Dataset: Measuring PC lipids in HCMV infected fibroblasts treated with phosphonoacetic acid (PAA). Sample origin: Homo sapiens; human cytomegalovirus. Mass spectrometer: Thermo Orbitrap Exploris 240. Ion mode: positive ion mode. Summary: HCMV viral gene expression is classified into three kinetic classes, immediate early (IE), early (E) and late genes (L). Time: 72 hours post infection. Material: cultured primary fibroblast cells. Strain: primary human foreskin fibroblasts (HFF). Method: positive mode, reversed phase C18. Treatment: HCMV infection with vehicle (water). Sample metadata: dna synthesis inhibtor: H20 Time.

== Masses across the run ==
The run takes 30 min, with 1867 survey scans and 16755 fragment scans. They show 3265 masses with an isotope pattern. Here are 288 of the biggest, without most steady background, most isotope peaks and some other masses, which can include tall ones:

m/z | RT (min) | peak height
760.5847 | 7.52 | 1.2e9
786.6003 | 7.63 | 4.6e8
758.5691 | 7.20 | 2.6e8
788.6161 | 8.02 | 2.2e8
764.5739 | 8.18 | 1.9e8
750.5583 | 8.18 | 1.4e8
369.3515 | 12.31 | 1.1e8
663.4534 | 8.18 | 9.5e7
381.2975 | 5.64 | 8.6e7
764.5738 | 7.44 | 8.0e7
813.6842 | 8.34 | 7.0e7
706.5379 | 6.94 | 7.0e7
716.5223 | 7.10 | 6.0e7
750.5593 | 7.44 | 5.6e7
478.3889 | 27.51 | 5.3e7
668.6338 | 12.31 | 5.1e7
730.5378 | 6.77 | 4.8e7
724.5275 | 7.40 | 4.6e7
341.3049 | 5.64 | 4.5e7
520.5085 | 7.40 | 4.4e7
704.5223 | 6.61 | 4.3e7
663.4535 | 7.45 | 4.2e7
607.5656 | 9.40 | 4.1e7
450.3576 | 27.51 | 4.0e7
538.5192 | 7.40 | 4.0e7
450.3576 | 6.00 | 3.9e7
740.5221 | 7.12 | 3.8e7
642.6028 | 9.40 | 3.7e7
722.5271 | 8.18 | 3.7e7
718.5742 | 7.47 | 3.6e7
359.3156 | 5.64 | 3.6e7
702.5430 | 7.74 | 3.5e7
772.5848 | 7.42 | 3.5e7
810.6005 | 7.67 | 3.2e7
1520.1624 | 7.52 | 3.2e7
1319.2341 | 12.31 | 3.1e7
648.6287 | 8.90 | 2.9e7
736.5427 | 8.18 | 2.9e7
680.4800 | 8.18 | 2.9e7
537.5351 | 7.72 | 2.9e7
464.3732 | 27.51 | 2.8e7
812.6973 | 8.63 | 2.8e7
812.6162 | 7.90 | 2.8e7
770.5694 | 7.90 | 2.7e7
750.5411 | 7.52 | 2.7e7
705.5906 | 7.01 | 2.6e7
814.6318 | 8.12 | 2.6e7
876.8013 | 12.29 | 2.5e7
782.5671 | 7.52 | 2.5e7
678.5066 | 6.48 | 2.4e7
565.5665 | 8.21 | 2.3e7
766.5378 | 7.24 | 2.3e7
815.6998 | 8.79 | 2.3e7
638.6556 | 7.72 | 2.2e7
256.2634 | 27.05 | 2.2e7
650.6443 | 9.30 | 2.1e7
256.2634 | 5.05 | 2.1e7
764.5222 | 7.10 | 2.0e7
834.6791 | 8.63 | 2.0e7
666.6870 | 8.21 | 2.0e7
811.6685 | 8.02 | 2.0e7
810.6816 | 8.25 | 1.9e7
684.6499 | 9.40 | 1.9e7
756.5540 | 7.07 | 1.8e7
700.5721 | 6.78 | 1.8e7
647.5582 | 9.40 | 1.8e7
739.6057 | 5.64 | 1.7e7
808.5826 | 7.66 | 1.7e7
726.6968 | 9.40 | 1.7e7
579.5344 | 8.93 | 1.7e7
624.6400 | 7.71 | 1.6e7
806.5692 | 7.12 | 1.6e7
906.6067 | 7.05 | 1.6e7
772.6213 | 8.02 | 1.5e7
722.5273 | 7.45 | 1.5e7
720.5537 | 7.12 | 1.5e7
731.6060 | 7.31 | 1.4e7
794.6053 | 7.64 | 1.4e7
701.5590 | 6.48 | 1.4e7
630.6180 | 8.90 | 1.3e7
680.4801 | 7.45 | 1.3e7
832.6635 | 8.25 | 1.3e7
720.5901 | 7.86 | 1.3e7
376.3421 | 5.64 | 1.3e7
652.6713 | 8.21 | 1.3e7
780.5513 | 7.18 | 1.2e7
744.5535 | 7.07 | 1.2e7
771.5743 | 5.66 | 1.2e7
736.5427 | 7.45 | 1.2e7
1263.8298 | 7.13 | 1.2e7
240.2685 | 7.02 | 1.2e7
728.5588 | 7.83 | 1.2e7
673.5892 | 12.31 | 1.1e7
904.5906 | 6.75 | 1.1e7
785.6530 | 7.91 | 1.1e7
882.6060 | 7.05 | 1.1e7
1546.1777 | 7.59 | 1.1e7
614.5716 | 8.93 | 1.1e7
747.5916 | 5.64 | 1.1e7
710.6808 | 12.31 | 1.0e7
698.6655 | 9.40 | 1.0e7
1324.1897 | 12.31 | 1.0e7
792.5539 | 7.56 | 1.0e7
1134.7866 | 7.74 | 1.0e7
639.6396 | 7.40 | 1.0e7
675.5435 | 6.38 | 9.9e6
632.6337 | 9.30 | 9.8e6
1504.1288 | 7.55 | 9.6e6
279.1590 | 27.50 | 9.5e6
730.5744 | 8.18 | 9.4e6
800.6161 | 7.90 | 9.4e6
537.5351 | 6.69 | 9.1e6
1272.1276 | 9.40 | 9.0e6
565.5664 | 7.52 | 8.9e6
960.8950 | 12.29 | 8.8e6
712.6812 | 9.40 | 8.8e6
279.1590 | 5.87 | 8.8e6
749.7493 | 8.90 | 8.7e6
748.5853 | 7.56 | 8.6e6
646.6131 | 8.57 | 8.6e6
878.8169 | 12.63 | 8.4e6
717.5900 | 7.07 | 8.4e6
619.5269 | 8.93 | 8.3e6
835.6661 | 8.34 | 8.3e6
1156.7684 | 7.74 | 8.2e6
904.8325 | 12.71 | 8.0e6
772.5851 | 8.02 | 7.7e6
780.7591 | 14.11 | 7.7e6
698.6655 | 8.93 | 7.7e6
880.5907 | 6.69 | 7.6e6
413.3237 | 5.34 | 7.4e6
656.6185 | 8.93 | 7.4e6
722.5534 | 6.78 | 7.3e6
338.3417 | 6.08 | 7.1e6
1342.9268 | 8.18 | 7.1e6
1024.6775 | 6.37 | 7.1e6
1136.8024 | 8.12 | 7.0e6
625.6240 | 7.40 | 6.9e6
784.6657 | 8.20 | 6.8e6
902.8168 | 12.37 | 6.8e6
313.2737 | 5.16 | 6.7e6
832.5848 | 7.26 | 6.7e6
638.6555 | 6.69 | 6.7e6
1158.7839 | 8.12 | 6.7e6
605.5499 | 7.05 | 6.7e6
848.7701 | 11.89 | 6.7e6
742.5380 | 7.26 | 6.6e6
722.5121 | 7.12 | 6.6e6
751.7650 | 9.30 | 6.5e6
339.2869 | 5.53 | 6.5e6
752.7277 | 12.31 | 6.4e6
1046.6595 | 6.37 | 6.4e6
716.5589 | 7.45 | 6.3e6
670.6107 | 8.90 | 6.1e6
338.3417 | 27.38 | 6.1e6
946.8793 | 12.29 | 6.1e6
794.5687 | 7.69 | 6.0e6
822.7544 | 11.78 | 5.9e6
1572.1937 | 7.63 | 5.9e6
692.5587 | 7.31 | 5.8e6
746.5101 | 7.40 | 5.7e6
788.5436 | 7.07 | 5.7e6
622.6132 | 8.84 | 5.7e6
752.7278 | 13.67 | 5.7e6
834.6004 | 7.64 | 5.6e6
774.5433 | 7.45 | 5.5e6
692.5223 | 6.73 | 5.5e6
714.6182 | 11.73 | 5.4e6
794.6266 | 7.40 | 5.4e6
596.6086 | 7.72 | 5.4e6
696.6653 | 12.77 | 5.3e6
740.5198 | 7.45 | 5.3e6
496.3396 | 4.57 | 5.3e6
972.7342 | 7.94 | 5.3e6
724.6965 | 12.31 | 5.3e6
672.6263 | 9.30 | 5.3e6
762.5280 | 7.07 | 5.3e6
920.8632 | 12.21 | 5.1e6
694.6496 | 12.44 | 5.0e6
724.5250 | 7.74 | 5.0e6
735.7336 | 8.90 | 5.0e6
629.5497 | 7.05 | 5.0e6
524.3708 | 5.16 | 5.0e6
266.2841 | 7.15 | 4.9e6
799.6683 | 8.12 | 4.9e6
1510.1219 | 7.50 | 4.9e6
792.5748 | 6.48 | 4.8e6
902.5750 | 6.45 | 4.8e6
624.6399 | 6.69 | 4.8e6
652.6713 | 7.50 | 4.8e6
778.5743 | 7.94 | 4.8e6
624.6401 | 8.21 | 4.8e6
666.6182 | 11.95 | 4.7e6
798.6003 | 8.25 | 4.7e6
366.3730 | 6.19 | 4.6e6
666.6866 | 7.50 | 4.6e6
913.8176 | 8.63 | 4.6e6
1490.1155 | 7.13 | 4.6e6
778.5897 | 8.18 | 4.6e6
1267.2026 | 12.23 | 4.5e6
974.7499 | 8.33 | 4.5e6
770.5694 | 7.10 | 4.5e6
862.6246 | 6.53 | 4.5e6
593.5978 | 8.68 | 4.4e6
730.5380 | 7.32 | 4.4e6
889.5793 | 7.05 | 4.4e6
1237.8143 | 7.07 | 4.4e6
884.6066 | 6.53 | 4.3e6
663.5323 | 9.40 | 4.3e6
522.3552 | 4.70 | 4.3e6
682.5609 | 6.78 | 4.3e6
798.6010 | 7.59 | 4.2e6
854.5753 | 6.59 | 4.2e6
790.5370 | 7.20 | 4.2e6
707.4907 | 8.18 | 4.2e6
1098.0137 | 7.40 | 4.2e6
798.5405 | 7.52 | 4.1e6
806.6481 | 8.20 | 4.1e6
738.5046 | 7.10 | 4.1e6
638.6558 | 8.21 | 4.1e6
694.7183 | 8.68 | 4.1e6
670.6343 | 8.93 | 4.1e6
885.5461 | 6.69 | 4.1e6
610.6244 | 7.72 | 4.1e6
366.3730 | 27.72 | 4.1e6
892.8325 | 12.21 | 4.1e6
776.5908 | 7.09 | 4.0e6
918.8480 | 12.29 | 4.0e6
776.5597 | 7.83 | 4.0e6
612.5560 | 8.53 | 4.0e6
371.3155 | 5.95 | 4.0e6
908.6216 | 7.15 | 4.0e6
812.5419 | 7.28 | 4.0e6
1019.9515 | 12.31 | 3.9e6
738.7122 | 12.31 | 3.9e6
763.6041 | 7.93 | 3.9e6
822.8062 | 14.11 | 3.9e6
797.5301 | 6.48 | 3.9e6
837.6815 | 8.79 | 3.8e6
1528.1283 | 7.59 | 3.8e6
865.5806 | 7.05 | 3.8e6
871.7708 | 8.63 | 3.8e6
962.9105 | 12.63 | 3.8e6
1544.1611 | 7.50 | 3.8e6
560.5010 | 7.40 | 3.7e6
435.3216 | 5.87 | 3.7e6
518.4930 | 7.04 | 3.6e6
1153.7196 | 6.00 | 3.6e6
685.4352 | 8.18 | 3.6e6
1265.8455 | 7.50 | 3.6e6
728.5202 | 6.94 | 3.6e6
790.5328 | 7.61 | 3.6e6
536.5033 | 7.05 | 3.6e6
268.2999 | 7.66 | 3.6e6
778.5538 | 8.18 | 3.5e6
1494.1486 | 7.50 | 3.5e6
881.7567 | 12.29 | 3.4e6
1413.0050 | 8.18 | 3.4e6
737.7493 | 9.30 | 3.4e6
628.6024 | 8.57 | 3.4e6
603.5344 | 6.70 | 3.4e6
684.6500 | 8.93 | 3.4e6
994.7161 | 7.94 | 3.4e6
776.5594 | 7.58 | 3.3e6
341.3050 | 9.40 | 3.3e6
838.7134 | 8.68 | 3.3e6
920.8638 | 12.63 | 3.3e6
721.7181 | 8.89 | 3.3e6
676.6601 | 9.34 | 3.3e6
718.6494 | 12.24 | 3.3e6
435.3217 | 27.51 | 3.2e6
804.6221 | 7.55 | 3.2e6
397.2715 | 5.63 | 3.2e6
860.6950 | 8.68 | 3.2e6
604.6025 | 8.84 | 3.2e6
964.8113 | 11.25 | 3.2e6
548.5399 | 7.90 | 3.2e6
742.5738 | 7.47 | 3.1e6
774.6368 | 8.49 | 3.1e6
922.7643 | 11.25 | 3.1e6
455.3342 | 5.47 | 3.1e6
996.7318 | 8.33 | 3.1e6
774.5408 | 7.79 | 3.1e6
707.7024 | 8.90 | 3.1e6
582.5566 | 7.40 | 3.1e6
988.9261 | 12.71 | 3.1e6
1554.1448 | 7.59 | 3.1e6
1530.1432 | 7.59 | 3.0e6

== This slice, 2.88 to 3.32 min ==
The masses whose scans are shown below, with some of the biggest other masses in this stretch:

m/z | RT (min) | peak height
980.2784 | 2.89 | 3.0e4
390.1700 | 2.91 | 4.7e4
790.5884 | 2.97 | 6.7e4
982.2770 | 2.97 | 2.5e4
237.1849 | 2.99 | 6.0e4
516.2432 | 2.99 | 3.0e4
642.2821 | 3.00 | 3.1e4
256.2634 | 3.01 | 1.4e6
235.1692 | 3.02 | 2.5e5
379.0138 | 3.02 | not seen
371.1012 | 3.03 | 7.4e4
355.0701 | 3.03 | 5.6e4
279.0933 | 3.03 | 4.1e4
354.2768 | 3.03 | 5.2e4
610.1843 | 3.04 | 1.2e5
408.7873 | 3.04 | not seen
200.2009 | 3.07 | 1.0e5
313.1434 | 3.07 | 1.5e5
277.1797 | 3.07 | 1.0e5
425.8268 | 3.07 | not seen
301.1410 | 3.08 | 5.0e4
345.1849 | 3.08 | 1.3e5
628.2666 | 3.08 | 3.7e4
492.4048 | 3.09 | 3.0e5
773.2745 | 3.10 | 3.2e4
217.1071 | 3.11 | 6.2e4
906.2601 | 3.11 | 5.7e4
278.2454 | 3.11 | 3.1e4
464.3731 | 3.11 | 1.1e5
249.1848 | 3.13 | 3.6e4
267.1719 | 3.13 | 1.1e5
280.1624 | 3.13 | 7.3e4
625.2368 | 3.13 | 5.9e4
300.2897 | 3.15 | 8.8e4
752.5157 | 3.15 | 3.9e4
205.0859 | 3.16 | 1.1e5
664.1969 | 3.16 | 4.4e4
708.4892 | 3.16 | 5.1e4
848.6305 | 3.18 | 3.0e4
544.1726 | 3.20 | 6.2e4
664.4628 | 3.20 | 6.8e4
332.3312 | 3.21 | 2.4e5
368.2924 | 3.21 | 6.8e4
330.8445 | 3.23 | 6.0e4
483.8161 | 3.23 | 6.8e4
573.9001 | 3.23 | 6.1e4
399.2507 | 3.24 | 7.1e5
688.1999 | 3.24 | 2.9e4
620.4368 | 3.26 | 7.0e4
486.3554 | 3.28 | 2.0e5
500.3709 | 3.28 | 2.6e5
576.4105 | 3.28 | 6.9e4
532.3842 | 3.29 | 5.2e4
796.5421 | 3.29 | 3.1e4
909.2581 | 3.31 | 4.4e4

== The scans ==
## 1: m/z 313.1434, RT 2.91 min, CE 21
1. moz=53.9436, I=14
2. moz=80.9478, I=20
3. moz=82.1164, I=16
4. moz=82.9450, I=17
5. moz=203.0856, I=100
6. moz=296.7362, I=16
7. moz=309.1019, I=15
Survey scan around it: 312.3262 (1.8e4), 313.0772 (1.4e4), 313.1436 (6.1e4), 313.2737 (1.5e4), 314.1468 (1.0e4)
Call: Best ion formula, uncertain: C19H21O4+. Confidence 0.74.
Peak formulas, by exact mass: 203.0856 C16H11+

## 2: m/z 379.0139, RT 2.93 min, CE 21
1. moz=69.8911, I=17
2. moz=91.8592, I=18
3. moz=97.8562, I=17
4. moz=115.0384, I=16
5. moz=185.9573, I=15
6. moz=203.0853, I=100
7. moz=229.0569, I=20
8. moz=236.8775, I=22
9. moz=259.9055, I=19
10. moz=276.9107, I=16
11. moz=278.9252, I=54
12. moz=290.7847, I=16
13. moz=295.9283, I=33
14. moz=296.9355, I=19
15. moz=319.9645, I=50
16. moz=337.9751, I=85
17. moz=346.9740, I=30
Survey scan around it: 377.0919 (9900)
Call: Reads as inorganic or metal-containing ion. Confidence 0.65.

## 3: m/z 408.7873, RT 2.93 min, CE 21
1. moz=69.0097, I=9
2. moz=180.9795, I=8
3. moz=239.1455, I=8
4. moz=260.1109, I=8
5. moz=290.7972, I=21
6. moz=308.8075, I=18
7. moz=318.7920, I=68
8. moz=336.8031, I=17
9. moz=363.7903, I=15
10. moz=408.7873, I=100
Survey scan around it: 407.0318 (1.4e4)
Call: Reads as inorganic or metal-containing ion. Confidence 0.80.

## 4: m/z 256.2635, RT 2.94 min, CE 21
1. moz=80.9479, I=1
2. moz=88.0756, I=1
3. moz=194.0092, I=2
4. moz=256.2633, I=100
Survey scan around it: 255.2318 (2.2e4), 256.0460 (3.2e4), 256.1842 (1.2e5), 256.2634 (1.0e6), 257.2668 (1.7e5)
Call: Ion formula C16H34NO+; adduct and structure open. A better scan would help confirm this.

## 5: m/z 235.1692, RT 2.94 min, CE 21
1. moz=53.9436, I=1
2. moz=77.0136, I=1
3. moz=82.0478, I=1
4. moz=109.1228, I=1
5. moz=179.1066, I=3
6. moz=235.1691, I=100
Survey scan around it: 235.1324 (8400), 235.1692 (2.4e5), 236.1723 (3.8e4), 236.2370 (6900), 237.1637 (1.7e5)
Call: Best ion formula, uncertain: C15H23O2+.

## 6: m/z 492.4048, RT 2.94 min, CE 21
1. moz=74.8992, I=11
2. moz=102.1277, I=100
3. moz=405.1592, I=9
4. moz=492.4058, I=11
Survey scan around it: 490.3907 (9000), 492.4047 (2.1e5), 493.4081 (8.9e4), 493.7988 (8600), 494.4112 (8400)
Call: Best ion formula, uncertain: C30H54NO4+. A better scan would help confirm this. Confidence 0.87.
Peak formulas, by exact mass: 102.1277 C6H16N+ | 492.4058 C30H54NO4+ precursor

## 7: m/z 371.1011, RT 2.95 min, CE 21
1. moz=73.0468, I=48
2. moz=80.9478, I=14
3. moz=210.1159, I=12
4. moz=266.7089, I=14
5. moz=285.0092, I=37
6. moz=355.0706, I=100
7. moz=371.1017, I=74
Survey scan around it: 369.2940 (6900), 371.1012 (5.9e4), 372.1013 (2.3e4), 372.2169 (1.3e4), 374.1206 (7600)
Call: Reads as siloxane background ion. Confidence 0.95.

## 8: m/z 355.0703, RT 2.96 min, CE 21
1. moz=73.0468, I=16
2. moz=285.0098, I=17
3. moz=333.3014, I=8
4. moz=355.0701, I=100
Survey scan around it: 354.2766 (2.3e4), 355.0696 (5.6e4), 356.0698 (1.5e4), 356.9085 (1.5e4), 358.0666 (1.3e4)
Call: Reads as siloxane background ion. A better scan would help confirm this. Confidence 0.93.

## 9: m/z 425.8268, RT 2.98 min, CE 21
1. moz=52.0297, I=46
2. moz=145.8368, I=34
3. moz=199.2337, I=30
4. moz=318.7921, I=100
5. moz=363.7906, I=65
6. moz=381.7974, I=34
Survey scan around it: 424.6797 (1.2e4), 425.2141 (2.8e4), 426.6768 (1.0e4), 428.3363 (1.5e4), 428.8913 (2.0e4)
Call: Reads as inorganic or metal-containing ion. Confidence 0.65.

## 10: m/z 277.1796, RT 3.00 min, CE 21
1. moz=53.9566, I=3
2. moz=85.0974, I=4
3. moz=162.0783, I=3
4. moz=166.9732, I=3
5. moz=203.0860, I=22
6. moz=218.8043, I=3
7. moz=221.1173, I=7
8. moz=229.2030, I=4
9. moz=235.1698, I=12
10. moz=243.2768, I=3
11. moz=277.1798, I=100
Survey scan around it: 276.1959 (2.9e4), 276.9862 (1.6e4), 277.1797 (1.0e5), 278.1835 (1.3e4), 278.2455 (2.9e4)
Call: Ion formula C17H25O3+; adduct and structure open. A better scan would help confirm this.

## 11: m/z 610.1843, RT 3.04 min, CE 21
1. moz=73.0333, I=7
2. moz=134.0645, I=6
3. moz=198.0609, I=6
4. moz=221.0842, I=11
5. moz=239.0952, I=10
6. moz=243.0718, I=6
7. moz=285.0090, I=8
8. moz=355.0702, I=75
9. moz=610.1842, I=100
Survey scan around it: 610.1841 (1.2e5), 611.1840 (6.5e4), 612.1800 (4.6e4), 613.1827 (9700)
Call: Reads as siloxane background ion. A better scan would help confirm this. Confidence 0.93.

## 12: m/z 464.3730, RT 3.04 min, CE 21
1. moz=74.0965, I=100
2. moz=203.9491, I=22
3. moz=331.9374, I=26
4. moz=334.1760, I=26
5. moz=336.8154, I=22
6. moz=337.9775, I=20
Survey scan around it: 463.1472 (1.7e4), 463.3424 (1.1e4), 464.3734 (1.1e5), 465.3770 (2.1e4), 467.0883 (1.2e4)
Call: Best ion formula, uncertain: C28H50NO4+. A better scan would help confirm this. Some main peaks are unassigned, so the spectrum may be mixed.

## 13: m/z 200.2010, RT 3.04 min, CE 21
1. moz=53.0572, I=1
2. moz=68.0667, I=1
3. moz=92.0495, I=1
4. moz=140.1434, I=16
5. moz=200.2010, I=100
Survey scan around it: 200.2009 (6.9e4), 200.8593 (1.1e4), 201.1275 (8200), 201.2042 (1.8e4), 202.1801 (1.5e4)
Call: Likely formula C12H25NO ([M+H]+, ion C12H26NO+). Confidence 0.78.
Peak formulas, by exact mass: 140.1434 C9H18N+ | 200.2010 C12H26NO+ precursor

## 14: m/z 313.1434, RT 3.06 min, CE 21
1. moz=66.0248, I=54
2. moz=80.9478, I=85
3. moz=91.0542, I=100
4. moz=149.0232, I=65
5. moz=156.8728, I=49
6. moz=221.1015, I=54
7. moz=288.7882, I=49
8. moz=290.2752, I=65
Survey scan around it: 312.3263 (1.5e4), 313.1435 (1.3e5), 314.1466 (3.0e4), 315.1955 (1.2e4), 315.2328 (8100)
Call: [M+H]+ of C19H20O4; a weak lead is Benzyl butyl phthalate, CCCCOC(=O)c1ccccc1C(=O)OCc1ccccc1 or something close to it. Some main peaks are unassigned, so the spectrum may be mixed.

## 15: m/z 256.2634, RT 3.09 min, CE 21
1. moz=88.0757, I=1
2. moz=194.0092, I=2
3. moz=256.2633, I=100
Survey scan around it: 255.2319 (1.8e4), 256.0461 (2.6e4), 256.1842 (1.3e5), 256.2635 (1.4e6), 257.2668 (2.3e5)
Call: Ion formula C16H34NO+; adduct and structure open. A better scan would help confirm this.

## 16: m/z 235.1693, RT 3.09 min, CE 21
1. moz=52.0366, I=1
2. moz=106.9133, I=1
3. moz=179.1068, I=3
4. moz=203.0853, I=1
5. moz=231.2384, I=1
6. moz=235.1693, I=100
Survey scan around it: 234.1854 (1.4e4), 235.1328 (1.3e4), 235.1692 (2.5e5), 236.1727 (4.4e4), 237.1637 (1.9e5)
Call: Best ion formula, uncertain: C15H23O2+.

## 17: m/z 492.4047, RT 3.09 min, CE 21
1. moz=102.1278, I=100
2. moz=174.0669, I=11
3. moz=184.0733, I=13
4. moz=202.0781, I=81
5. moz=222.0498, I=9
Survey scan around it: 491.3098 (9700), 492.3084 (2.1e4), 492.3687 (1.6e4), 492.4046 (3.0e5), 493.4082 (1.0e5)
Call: Best ion formula, uncertain: C30H54NO4+. A better scan would help confirm this. Confidence 0.72.
Peak formulas, by exact mass: 102.1278 C6H16N+ | 174.0669 C11H10O2+•

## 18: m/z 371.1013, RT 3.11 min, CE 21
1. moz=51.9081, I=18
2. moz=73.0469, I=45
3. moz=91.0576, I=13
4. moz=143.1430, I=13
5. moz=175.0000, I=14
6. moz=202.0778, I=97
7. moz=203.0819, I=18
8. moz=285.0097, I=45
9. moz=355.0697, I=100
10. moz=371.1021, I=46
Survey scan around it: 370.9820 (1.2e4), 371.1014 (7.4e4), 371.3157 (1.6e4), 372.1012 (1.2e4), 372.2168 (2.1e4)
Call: Reads as siloxane background ion. Confidence 0.95.

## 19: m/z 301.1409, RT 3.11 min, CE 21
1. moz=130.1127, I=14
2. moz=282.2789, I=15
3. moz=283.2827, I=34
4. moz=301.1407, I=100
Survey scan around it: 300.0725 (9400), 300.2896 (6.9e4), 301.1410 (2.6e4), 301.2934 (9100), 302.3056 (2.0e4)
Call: Ion formula C16H22NaO4+; adduct and structure open. This ion alone may not settle the call.

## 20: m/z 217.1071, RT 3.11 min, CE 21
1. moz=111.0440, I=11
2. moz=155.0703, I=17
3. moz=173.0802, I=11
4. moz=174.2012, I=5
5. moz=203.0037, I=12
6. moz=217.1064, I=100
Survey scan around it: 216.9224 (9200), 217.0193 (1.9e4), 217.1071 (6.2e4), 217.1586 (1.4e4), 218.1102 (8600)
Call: Best ion formula, uncertain: C10H17O5+. The call may need more than this one scan. Confidence 0.80.
Candidates, with the chance of each: bis(2-hydroxyethyl) hexanedioate, O=C(CCCCC(=O)OCCO)OCCO as [M+H-H2O]+: 0.10 | Lactone G (AA-DEG), O=C1CCCCC(=O)OCCOCCO1 as [M+H]+: 0.10 | 6-[2-(2-hydroxyethoxy)ethoxy]-6-oxohexanoic acid, O=C(O)CCCCC(=O)OCCOCCO as [M+H-H2O]+: 0.07 | something else: 0.73
Peak formulas, by exact mass: 111.0440 C6H7O2+ | 155.0703 C8H11O3+ | 173.0802 C8H13O4+ | 217.1064 C10H17O5+ precursor

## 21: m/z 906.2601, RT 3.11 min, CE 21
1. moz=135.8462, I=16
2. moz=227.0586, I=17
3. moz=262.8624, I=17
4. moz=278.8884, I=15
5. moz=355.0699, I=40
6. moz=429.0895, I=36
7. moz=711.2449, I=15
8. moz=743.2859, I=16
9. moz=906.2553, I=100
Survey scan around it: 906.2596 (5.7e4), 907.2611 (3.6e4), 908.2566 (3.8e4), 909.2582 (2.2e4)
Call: Reads as siloxane background ion. A better scan would help confirm this. Confidence 0.93.

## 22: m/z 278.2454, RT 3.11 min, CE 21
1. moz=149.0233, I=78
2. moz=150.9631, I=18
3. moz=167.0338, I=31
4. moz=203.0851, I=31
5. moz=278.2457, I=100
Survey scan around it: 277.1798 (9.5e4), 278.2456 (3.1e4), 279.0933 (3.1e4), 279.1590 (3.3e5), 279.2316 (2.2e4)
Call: Ion formula C16H33NNaO+; adduct and structure open. This ion alone may not settle the call.

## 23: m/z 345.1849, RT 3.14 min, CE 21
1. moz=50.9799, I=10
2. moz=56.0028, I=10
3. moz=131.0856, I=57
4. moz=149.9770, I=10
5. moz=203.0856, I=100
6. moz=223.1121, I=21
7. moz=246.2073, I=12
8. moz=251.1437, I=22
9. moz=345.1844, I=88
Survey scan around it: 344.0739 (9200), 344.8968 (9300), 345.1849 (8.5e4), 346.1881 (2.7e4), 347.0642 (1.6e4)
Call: Best ion formula, uncertain: C24H25O2+. Confidence 0.81.
Peak formulas, by exact mass: 131.0856 C10H11+ | 203.0856 C16H11+ | 223.1121 C16H15O+ | 251.1437 C18H19O+ | 345.1844 C24H25O2+ precursor

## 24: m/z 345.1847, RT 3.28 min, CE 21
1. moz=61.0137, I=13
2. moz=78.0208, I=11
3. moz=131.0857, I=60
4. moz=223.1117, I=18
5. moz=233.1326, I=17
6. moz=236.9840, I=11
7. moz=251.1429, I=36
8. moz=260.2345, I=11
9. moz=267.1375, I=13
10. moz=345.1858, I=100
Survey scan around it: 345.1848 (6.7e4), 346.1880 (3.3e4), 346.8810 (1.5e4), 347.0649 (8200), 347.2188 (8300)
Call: Best ion formula, uncertain: C24H25O2+. Confidence 0.76.
Peak formulas, by exact mass: 131.0857 C10H11+ | 223.1117 C16H15O+ | 233.1326 C18H17+ | 251.1429 C18H19O+ | 267.1375 C18H19O2+ | 345.1858 C24H25O2+ precursor

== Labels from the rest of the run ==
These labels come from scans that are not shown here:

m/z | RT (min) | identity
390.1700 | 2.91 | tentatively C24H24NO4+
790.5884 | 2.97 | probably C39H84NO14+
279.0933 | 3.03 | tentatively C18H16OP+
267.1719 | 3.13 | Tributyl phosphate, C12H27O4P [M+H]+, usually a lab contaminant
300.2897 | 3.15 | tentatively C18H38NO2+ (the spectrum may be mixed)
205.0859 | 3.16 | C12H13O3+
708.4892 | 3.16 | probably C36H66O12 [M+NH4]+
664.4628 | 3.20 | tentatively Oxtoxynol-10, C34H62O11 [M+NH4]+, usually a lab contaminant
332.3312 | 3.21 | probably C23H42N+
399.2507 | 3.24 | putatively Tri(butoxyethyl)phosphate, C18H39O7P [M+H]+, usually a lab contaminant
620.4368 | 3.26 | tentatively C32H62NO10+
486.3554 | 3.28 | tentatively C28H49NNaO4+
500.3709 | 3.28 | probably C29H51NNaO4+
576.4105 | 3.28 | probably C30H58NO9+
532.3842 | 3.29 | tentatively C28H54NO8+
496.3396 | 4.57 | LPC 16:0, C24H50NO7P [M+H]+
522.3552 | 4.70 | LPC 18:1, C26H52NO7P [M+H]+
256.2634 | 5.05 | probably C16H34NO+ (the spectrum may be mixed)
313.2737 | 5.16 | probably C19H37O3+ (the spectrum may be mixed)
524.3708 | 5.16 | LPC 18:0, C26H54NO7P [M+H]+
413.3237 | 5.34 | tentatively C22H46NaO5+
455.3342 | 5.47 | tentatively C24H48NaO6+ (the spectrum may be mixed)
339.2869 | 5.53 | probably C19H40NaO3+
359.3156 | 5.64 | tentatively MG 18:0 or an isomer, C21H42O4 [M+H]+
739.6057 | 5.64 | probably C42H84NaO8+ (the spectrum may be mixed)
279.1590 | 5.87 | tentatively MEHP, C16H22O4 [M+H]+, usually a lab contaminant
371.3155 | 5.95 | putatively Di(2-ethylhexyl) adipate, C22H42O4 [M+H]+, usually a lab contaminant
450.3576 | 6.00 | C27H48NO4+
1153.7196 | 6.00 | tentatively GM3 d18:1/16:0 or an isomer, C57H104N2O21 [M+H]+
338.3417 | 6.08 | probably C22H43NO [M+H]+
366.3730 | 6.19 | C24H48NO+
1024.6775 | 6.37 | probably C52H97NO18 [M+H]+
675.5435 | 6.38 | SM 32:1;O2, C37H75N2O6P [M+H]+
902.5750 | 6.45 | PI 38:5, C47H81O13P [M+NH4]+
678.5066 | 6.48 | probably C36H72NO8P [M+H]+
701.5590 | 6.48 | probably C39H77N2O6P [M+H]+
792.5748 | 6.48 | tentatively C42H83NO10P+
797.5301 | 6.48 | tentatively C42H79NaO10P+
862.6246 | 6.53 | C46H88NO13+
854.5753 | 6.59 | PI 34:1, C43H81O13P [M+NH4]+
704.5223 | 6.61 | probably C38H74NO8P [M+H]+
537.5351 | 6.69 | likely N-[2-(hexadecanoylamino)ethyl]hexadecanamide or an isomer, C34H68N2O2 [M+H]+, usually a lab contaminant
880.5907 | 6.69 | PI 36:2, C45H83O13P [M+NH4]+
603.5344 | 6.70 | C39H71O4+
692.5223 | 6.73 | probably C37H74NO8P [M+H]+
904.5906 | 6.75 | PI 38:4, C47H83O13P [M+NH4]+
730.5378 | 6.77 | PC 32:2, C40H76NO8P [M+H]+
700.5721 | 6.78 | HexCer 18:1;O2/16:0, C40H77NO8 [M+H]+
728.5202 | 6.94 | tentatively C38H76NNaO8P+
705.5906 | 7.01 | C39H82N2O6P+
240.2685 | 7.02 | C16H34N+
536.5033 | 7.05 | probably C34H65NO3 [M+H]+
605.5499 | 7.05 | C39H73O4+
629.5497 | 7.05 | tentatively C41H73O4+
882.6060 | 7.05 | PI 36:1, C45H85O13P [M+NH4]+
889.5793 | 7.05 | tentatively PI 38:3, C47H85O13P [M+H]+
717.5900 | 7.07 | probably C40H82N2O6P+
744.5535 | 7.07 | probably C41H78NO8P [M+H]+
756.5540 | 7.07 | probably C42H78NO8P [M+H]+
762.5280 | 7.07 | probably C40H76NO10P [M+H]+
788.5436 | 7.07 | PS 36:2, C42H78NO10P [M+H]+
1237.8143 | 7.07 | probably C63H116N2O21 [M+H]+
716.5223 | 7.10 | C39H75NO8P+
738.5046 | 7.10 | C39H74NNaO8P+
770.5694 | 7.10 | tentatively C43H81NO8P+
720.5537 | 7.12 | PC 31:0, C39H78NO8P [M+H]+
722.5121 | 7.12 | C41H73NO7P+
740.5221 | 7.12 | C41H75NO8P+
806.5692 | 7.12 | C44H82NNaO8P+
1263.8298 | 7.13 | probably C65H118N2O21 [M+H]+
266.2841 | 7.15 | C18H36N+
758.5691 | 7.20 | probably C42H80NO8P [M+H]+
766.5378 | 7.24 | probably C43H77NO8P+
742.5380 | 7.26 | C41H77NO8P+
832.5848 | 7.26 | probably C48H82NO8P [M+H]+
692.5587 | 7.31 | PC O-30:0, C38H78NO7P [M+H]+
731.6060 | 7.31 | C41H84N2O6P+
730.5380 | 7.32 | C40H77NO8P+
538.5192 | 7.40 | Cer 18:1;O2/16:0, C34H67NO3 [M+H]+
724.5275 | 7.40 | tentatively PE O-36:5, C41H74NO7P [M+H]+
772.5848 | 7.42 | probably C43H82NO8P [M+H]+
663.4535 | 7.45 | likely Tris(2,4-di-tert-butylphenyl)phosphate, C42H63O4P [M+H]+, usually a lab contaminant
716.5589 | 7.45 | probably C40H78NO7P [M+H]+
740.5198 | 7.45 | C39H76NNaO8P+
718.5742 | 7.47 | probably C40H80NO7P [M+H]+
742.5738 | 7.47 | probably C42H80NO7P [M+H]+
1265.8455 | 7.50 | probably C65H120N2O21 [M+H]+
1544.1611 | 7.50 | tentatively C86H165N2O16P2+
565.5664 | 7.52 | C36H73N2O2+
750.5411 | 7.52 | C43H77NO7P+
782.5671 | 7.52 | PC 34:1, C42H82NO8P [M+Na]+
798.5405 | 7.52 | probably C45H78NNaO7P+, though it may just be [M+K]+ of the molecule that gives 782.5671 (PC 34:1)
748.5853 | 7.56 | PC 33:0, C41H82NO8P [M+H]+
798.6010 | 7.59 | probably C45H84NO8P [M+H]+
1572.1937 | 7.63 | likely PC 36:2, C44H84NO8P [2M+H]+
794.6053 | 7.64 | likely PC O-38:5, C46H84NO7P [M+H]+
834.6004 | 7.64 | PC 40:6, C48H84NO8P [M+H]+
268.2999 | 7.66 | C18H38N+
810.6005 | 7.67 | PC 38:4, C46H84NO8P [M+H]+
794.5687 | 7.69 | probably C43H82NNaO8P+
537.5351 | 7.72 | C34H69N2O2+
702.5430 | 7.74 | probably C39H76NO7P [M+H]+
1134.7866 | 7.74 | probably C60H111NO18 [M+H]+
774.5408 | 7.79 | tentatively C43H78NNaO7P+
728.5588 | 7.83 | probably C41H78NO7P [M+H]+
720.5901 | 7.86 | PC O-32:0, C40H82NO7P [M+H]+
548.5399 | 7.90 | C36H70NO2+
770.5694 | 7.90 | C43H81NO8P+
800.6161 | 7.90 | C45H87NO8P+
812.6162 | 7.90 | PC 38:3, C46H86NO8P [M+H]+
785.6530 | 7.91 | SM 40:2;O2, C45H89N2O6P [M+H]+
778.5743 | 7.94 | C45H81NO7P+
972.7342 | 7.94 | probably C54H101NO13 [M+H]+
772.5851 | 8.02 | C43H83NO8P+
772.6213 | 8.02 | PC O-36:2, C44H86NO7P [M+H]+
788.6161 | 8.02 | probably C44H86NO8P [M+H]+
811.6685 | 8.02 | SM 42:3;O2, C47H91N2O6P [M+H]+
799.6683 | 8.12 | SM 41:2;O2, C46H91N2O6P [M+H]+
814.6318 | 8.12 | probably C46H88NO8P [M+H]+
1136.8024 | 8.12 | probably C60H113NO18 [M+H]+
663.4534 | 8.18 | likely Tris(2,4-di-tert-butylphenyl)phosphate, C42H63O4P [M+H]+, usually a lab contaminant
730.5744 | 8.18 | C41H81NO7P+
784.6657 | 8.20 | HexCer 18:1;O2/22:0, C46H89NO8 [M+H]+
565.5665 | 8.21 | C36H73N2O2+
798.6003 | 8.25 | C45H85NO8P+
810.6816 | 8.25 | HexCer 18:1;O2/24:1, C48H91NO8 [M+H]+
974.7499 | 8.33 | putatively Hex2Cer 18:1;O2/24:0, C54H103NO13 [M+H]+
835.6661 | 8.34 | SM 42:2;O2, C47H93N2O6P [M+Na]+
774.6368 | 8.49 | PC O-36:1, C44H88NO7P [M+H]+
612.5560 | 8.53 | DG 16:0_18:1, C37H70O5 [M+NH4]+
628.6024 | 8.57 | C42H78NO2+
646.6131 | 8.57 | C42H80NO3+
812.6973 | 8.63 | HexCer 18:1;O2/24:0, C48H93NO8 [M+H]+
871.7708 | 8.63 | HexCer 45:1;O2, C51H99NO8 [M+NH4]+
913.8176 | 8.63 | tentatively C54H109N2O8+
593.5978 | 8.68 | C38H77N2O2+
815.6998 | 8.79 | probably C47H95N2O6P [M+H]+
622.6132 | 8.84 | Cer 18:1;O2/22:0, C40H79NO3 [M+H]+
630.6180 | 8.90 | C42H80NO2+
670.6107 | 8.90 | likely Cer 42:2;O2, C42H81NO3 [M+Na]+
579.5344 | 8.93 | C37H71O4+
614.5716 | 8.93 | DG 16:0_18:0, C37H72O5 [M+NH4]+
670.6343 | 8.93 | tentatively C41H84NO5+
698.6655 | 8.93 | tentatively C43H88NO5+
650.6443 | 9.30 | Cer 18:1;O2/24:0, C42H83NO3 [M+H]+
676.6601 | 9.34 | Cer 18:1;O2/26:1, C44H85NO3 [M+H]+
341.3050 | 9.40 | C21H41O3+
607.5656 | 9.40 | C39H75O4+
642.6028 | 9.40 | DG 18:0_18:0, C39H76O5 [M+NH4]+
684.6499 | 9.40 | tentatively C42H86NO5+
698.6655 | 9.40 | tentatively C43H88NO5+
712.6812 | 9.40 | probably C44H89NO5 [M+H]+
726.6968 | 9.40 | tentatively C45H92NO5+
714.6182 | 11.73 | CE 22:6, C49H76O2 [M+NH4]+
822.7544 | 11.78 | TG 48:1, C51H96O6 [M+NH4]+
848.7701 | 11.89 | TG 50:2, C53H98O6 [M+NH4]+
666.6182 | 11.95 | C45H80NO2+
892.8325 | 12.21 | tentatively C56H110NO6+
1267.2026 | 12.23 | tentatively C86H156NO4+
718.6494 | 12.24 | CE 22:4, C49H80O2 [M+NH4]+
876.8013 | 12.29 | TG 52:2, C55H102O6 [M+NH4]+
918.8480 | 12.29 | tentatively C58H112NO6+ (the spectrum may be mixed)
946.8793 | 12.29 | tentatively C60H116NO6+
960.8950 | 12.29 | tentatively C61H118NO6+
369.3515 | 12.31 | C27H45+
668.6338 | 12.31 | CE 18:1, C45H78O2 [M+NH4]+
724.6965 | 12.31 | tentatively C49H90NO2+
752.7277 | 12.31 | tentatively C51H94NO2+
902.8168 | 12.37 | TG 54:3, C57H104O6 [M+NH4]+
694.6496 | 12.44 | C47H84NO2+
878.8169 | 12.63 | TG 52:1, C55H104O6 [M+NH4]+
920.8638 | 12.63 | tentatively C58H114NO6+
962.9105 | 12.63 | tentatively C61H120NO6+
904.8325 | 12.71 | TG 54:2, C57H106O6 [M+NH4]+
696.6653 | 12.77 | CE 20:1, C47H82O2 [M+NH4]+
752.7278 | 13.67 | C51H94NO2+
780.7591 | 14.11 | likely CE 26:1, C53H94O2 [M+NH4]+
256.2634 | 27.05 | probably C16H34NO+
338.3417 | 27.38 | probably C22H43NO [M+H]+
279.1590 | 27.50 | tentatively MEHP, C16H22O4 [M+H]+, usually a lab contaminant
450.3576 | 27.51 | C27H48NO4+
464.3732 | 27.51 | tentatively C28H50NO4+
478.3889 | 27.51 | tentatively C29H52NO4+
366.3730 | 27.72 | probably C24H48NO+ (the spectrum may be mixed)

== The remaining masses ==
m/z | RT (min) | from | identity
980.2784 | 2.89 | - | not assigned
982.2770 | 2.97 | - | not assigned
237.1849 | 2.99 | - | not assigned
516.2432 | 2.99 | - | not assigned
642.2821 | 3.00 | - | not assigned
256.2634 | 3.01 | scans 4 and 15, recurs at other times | probably C16H34NO+ (perhaps background, or a peak's tail)
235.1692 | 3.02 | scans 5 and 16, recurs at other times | tentatively C15H23O2+ (perhaps background, or a peak's tail)
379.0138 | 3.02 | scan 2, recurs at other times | probably an inorganic or metal-containing ion (not in the survey scan, so doubtful) (perhaps background, or a peak's tail)
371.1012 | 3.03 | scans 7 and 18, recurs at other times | probably a siloxane background ion (perhaps background, or a peak's tail)
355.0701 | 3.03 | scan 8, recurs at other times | probably a siloxane background ion (perhaps background, or a peak's tail)
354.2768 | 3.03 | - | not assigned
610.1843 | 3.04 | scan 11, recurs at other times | probably a siloxane background ion (perhaps background, or a peak's tail)
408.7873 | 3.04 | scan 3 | probably an inorganic or metal-containing ion (not in the survey scan, so doubtful)
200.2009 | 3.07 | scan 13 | probably C12H25NO [M+H]+
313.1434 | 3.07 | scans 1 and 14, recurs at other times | tentatively Benzyl butyl phthalate or an isomer, C19H20O4 [M+H]+ (the spectrum may be mixed), usually a lab contaminant (perhaps background, or a peak's tail)
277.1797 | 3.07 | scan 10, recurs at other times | probably C17H25O3+ (perhaps background, or a peak's tail)
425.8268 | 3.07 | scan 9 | probably an inorganic or metal-containing ion (not in the survey scan, so doubtful)
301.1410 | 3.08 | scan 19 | probably C16H22NaO4+
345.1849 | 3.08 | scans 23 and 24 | tentatively C24H25O2+
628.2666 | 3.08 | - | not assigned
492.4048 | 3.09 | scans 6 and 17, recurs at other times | tentatively C30H54NO4+ (perhaps background, or a peak's tail)
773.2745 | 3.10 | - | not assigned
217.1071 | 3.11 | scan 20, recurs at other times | tentatively C10H17O5+ (perhaps background, or a peak's tail)
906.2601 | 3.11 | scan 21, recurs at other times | probably a siloxane background ion (perhaps background, or a peak's tail)
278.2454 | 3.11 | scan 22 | probably C16H33NNaO+
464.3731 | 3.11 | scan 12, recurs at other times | tentatively C28H50NO4+ (the spectrum may be mixed) (perhaps background, or a peak's tail)
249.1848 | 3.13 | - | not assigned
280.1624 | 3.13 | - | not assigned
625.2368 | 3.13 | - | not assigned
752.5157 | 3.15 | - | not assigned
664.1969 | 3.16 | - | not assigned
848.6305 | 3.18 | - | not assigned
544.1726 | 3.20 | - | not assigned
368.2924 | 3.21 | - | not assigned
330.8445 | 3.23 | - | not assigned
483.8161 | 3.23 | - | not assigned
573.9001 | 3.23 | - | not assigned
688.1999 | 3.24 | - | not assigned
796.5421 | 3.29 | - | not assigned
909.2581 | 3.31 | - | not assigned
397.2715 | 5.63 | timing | probably [M+K]+ of the molecule that gives 359.3156 (tentatively MG 18:0 or an isomer)
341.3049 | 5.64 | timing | probably [M+H-H2O]+ of the molecule that gives 359.3156 (tentatively MG 18:0 or an isomer)
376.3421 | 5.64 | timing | probably [M+NH4]+ of the molecule that gives 359.3156 (tentatively MG 18:0 or an isomer)
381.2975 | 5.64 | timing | probably [M+Na]+ of the molecule that gives 359.3156 (tentatively MG 18:0 or an isomer)
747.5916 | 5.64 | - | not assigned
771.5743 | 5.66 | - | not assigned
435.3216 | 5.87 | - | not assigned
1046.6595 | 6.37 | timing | probably [M+Na]+ of the molecule that gives 1024.6775 (C52H97NO18)
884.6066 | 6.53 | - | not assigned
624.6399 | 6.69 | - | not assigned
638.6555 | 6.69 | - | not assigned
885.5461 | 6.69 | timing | probably [M+Na]+ of the molecule that gives 880.5907 (PI 36:2)
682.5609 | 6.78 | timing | probably [M+H-H2O]+ of the molecule that gives 700.5721 (HexCer 18:1;O2/16:0)
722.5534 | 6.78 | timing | probably [M+Na]+ of the molecule that gives 700.5721 (HexCer 18:1;O2/16:0)
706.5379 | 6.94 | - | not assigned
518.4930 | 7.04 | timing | probably [M+H-H2O]+ of the molecule that gives 536.5033 (C34H65NO3)
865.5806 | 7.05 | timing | probably [M+H]+ of the molecule that gives 882.6060 (PI 36:1)
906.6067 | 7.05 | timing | probably [M+NH4]+ of the molecule that gives 889.5793 (tentatively PI 38:3)
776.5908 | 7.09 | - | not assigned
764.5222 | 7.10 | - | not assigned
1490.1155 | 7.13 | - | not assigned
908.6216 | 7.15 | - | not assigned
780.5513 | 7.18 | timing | probably [M+Na]+ of the molecule that gives 758.5691 (C42H80NO8P)
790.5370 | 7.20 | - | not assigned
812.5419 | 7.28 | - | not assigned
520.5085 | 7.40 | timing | probably [M+H-H2O]+ of the molecule that gives 538.5192 (Cer 18:1;O2/16:0)
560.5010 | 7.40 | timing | probably [M+Na]+ of the molecule that gives 538.5192 (Cer 18:1;O2/16:0)
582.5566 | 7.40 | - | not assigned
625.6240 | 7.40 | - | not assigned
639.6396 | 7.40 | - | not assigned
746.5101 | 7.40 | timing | probably [M+Na]+ of the molecule that gives 724.5275 (tentatively PE O-36:5)
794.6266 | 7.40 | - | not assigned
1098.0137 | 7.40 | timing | probably [2M+Na]+ of the molecule that gives 538.5192 (Cer 18:1;O2/16:0)
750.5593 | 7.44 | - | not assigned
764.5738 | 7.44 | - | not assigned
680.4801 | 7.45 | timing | probably [M+NH4]+ of the molecule that gives 663.4535 (likely Tris(2,4-di-tert-butylphenyl)phosphate), usually a lab contaminant
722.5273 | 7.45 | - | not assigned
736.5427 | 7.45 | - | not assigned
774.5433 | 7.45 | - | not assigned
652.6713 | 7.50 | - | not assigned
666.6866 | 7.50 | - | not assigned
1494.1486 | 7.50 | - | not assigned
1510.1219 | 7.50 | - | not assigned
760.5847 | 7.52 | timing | probably [M+H]+ of the molecule that gives 782.5671 (PC 34:1)
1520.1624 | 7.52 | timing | probably [2M+H]+ of the molecule that gives 782.5671 (PC 34:1)
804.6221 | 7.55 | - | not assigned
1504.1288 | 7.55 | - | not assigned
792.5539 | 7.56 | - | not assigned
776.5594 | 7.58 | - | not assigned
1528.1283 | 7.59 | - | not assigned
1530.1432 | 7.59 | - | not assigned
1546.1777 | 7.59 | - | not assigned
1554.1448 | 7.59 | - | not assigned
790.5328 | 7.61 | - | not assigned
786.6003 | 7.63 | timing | probably [M+H]+ of the molecule that gives 1572.1937 (likely PC 36:2)
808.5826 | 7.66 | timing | probably [M+Na]+ of the molecule that gives 1572.1937 (likely PC 36:2)
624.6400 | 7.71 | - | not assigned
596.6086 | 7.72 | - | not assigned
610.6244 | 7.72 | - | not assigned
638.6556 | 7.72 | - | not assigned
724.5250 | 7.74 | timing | probably [M+Na]+ of the molecule that gives 702.5430 (C39H76NO7P)
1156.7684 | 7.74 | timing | probably [M+Na]+ of the molecule that gives 1134.7866 (C60H111NO18)
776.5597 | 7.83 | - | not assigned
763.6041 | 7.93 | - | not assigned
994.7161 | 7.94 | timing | probably [M+Na]+ of the molecule that gives 972.7342 (C54H101NO13)
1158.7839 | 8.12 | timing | probably [M+Na]+ of the molecule that gives 1136.8024 (C60H113NO18)
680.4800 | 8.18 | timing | probably [M+NH4]+ of the molecule that gives 663.4534 (likely Tris(2,4-di-tert-butylphenyl)phosphate), usually a lab contaminant
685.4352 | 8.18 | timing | probably [M+Na]+ of the molecule that gives 663.4534 (likely Tris(2,4-di-tert-butylphenyl)phosphate), usually a lab contaminant
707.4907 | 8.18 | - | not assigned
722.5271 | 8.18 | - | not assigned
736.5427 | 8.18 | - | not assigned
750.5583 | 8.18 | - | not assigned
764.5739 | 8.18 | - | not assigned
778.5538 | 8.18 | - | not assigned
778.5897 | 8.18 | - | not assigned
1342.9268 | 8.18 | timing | probably [2M+NH4]+ of the molecule that gives 663.4534 (likely Tris(2,4-di-tert-butylphenyl)phosphate), usually a lab contaminant
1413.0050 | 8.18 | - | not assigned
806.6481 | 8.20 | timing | probably [M+Na]+ of the molecule that gives 784.6657 (HexCer 18:1;O2/22:0)
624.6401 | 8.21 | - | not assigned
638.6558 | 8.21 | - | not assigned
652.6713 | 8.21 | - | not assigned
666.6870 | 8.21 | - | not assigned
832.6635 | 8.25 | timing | probably [M+Na]+ of the molecule that gives 810.6816 (HexCer 18:1;O2/24:1)
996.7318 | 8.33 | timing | probably [M+Na]+ of the molecule that gives 974.7499 (putatively Hex2Cer 18:1;O2/24:0)
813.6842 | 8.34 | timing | probably [M+H]+ of the molecule that gives 835.6661 (SM 42:2;O2)
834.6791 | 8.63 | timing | probably [M+Na]+ of the molecule that gives 812.6973 (HexCer 18:1;O2/24:0)
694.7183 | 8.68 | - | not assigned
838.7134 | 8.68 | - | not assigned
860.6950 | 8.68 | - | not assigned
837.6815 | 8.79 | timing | probably [M+Na]+ of the molecule that gives 815.6998 (C47H95N2O6P)
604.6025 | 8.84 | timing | probably [M+H-H2O]+ of the molecule that gives 622.6132 (Cer 18:1;O2/22:0)
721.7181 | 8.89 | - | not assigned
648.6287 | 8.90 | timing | probably [M+H]+ of the molecule that gives 670.6107 (likely Cer 42:2;O2)
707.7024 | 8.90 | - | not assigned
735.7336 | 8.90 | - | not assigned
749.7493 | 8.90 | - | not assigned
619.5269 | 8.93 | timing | probably [M+Na]+ of the molecule that gives 614.5716 (DG 16:0_18:0)
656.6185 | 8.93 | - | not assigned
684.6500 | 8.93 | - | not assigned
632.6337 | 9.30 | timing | probably [M+H-H2O]+ of the molecule that gives 650.6443 (Cer 18:1;O2/24:0)
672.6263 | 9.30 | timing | probably [M+Na]+ of the molecule that gives 650.6443 (Cer 18:1;O2/24:0)
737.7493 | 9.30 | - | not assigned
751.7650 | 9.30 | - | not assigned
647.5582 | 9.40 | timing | probably [M+Na]+ of the molecule that gives 642.6028 (DG 18:0_18:0)
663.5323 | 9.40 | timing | probably [M+K]+ of the molecule that gives 642.6028 (DG 18:0_18:0)
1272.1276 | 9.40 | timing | probably [2M+Na]+ of the molecule that gives 642.6028 (DG 18:0_18:0)
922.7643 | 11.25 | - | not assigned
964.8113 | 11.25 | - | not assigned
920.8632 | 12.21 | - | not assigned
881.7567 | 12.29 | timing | probably [M+Na]+ of the molecule that gives 876.8013 (TG 52:2)
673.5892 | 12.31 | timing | probably [M+Na]+ of the molecule that gives 668.6338 (CE 18:1)
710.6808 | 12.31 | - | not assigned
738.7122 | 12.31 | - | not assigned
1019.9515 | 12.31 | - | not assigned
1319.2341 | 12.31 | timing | probably [2M+NH4]+ of the molecule that gives 668.6338 (CE 18:1)
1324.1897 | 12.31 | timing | probably [2M+Na]+ of the molecule that gives 668.6338 (CE 18:1)
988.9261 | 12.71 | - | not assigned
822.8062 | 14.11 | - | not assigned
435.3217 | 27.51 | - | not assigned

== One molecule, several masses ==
- At 5.64 min, 5 masses probably come from one molecule, tentatively MG 18:0 or an isomer (C21H42O4): 359.3156 [M+H]+, 381.2975 [M+Na]+, 376.3421 [M+NH4]+, 397.2715 [M+K]+ and 341.3049 [M+H-H2O]+.
- At 6.37 min, 2 masses probably come from one molecule, C52H97NO18: 1024.6775 [M+H]+ and 1046.6595 [M+Na]+.
- At 6.69 min, 2 masses probably come from one molecule, PI 36:2 (C45H83O13P): 880.5907 [M+NH4]+ and 885.5461 [M+Na]+.
- At 6.78 min, 3 masses probably come from one molecule, HexCer 18:1;O2/16:0 (C40H77NO8): 700.5721 [M+H]+, 722.5534 [M+Na]+ and 682.5609 [M+H-H2O]+.
- At 7.05 min, 2 masses probably come from one molecule, PI 36:1 (C45H85O13P): 882.6060 [M+NH4]+ and 865.5806 [M+H]+.
- At 7.05 min, 2 masses probably come from one molecule, tentatively PI 38:3 (C47H85O13P): 889.5793 [M+H]+ and 906.6067 [M+NH4]+.
- At 7.05 min, 2 masses probably come from one molecule, C34H65NO3: 536.5033 [M+H]+ and 518.4930 [M+H-H2O]+.
- At 7.20 min, 2 masses probably come from one molecule, C42H80NO8P: 758.5691 [M+H]+ and 780.5513 [M+Na]+.
- At 7.40 min, 4 masses probably come from one molecule, Cer 18:1;O2/16:0 (C34H67NO3): 538.5192 [M+H]+, 560.5010 [M+Na]+, 520.5085 [M+H-H2O]+ and 1098.0137 [2M+Na]+.
- At 7.40 min, 2 masses probably come from one molecule, tentatively PE O-36:5 (C41H74NO7P): 724.5275 [M+H]+ and 746.5101 [M+Na]+.
- At 7.45 min, 2 masses probably come from one molecule, likely Tris(2,4-di-tert-butylphenyl)phosphate (C42H63O4P), usually a lab contaminant: 663.4535 [M+H]+ and 680.4801 [M+NH4]+.
- At 7.52 min, 3 masses probably come from one molecule, PC 34:1 (C42H82NO8P): 782.5671 [M+Na]+, 760.5847 [M+H]+ and 1520.1624 [2M+H]+.
- At 7.63 min, 3 masses probably come from one molecule, likely PC 36:2 (C44H84NO8P): 1572.1937 [2M+H]+, 786.6003 [M+H]+ and 808.5826 [M+Na]+.
- At 7.74 min, 2 masses probably come from one molecule, C39H76NO7P: 702.5430 [M+H]+ and 724.5250 [M+Na]+.
- At 7.74 min, 2 masses probably come from one molecule, C60H111NO18: 1134.7866 [M+H]+ and 1156.7684 [M+Na]+.
- At 7.94 min, 2 masses probably come from one molecule, C54H101NO13: 972.7342 [M+H]+ and 994.7161 [M+Na]+.
- At 8.12 min, 2 masses probably come from one molecule, C60H113NO18: 1136.8024 [M+H]+ and 1158.7839 [M+Na]+.
- At 8.18 min, 4 masses probably come from one molecule, likely Tris(2,4-di-tert-butylphenyl)phosphate (C42H63O4P), usually a lab contaminant: 663.4534 [M+H]+, 685.4352 [M+Na]+, 680.4800 [M+NH4]+ and 1342.9268 [2M+NH4]+.
- At 8.20 min, 2 masses probably come from one molecule, HexCer 18:1;O2/22:0 (C46H89NO8): 784.6657 [M+H]+ and 806.6481 [M+Na]+.
- At 8.25 min, 2 masses probably come from one molecule, HexCer 18:1;O2/24:1 (C48H91NO8): 810.6816 [M+H]+ and 832.6635 [M+Na]+.
- At 8.33 min, 2 masses probably come from one molecule, putatively Hex2Cer 18:1;O2/24:0 (C54H103NO13): 974.7499 [M+H]+ and 996.7318 [M+Na]+.
- At 8.34 min, 2 masses probably come from one molecule, SM 42:2;O2 (C47H93N2O6P): 835.6661 [M+Na]+ and 813.6842 [M+H]+.
- At 8.63 min, 2 masses probably come from one molecule, HexCer 18:1;O2/24:0 (C48H93NO8): 812.6973 [M+H]+ and 834.6791 [M+Na]+.
- At 8.79 min, 2 masses probably come from one molecule, C47H95N2O6P: 815.6998 [M+H]+ and 837.6815 [M+Na]+.
- At 8.84 min, 2 masses probably come from one molecule, Cer 18:1;O2/22:0 (C40H79NO3): 622.6132 [M+H]+ and 604.6025 [M+H-H2O]+.
- At 8.90 min, 2 masses probably come from one molecule, likely Cer 42:2;O2 (C42H81NO3): 670.6107 [M+Na]+ and 648.6287 [M+H]+.
- At 8.93 min, 2 masses probably come from one molecule, DG 16:0_18:0 (C37H72O5): 614.5716 [M+NH4]+ and 619.5269 [M+Na]+.
- At 9.30 min, 3 masses probably come from one molecule, Cer 18:1;O2/24:0 (C42H83NO3): 650.6443 [M+H]+, 672.6263 [M+Na]+ and 632.6337 [M+H-H2O]+.
- At 9.40 min, 4 masses probably come from one molecule, DG 18:0_18:0 (C39H76O5): 642.6028 [M+NH4]+, 647.5582 [M+Na]+, 663.5323 [M+K]+ and 1272.1276 [2M+Na]+.
- At 12.29 min, 2 masses probably come from one molecule, TG 52:2 (C55H102O6): 876.8013 [M+NH4]+ and 881.7567 [M+Na]+.
- At 12.31 min, 4 masses probably come from one molecule, CE 18:1 (C45H78O2): 668.6338 [M+NH4]+, 673.5892 [M+Na]+, 1324.1897 [2M+Na]+ and 1319.2341 [2M+NH4]+.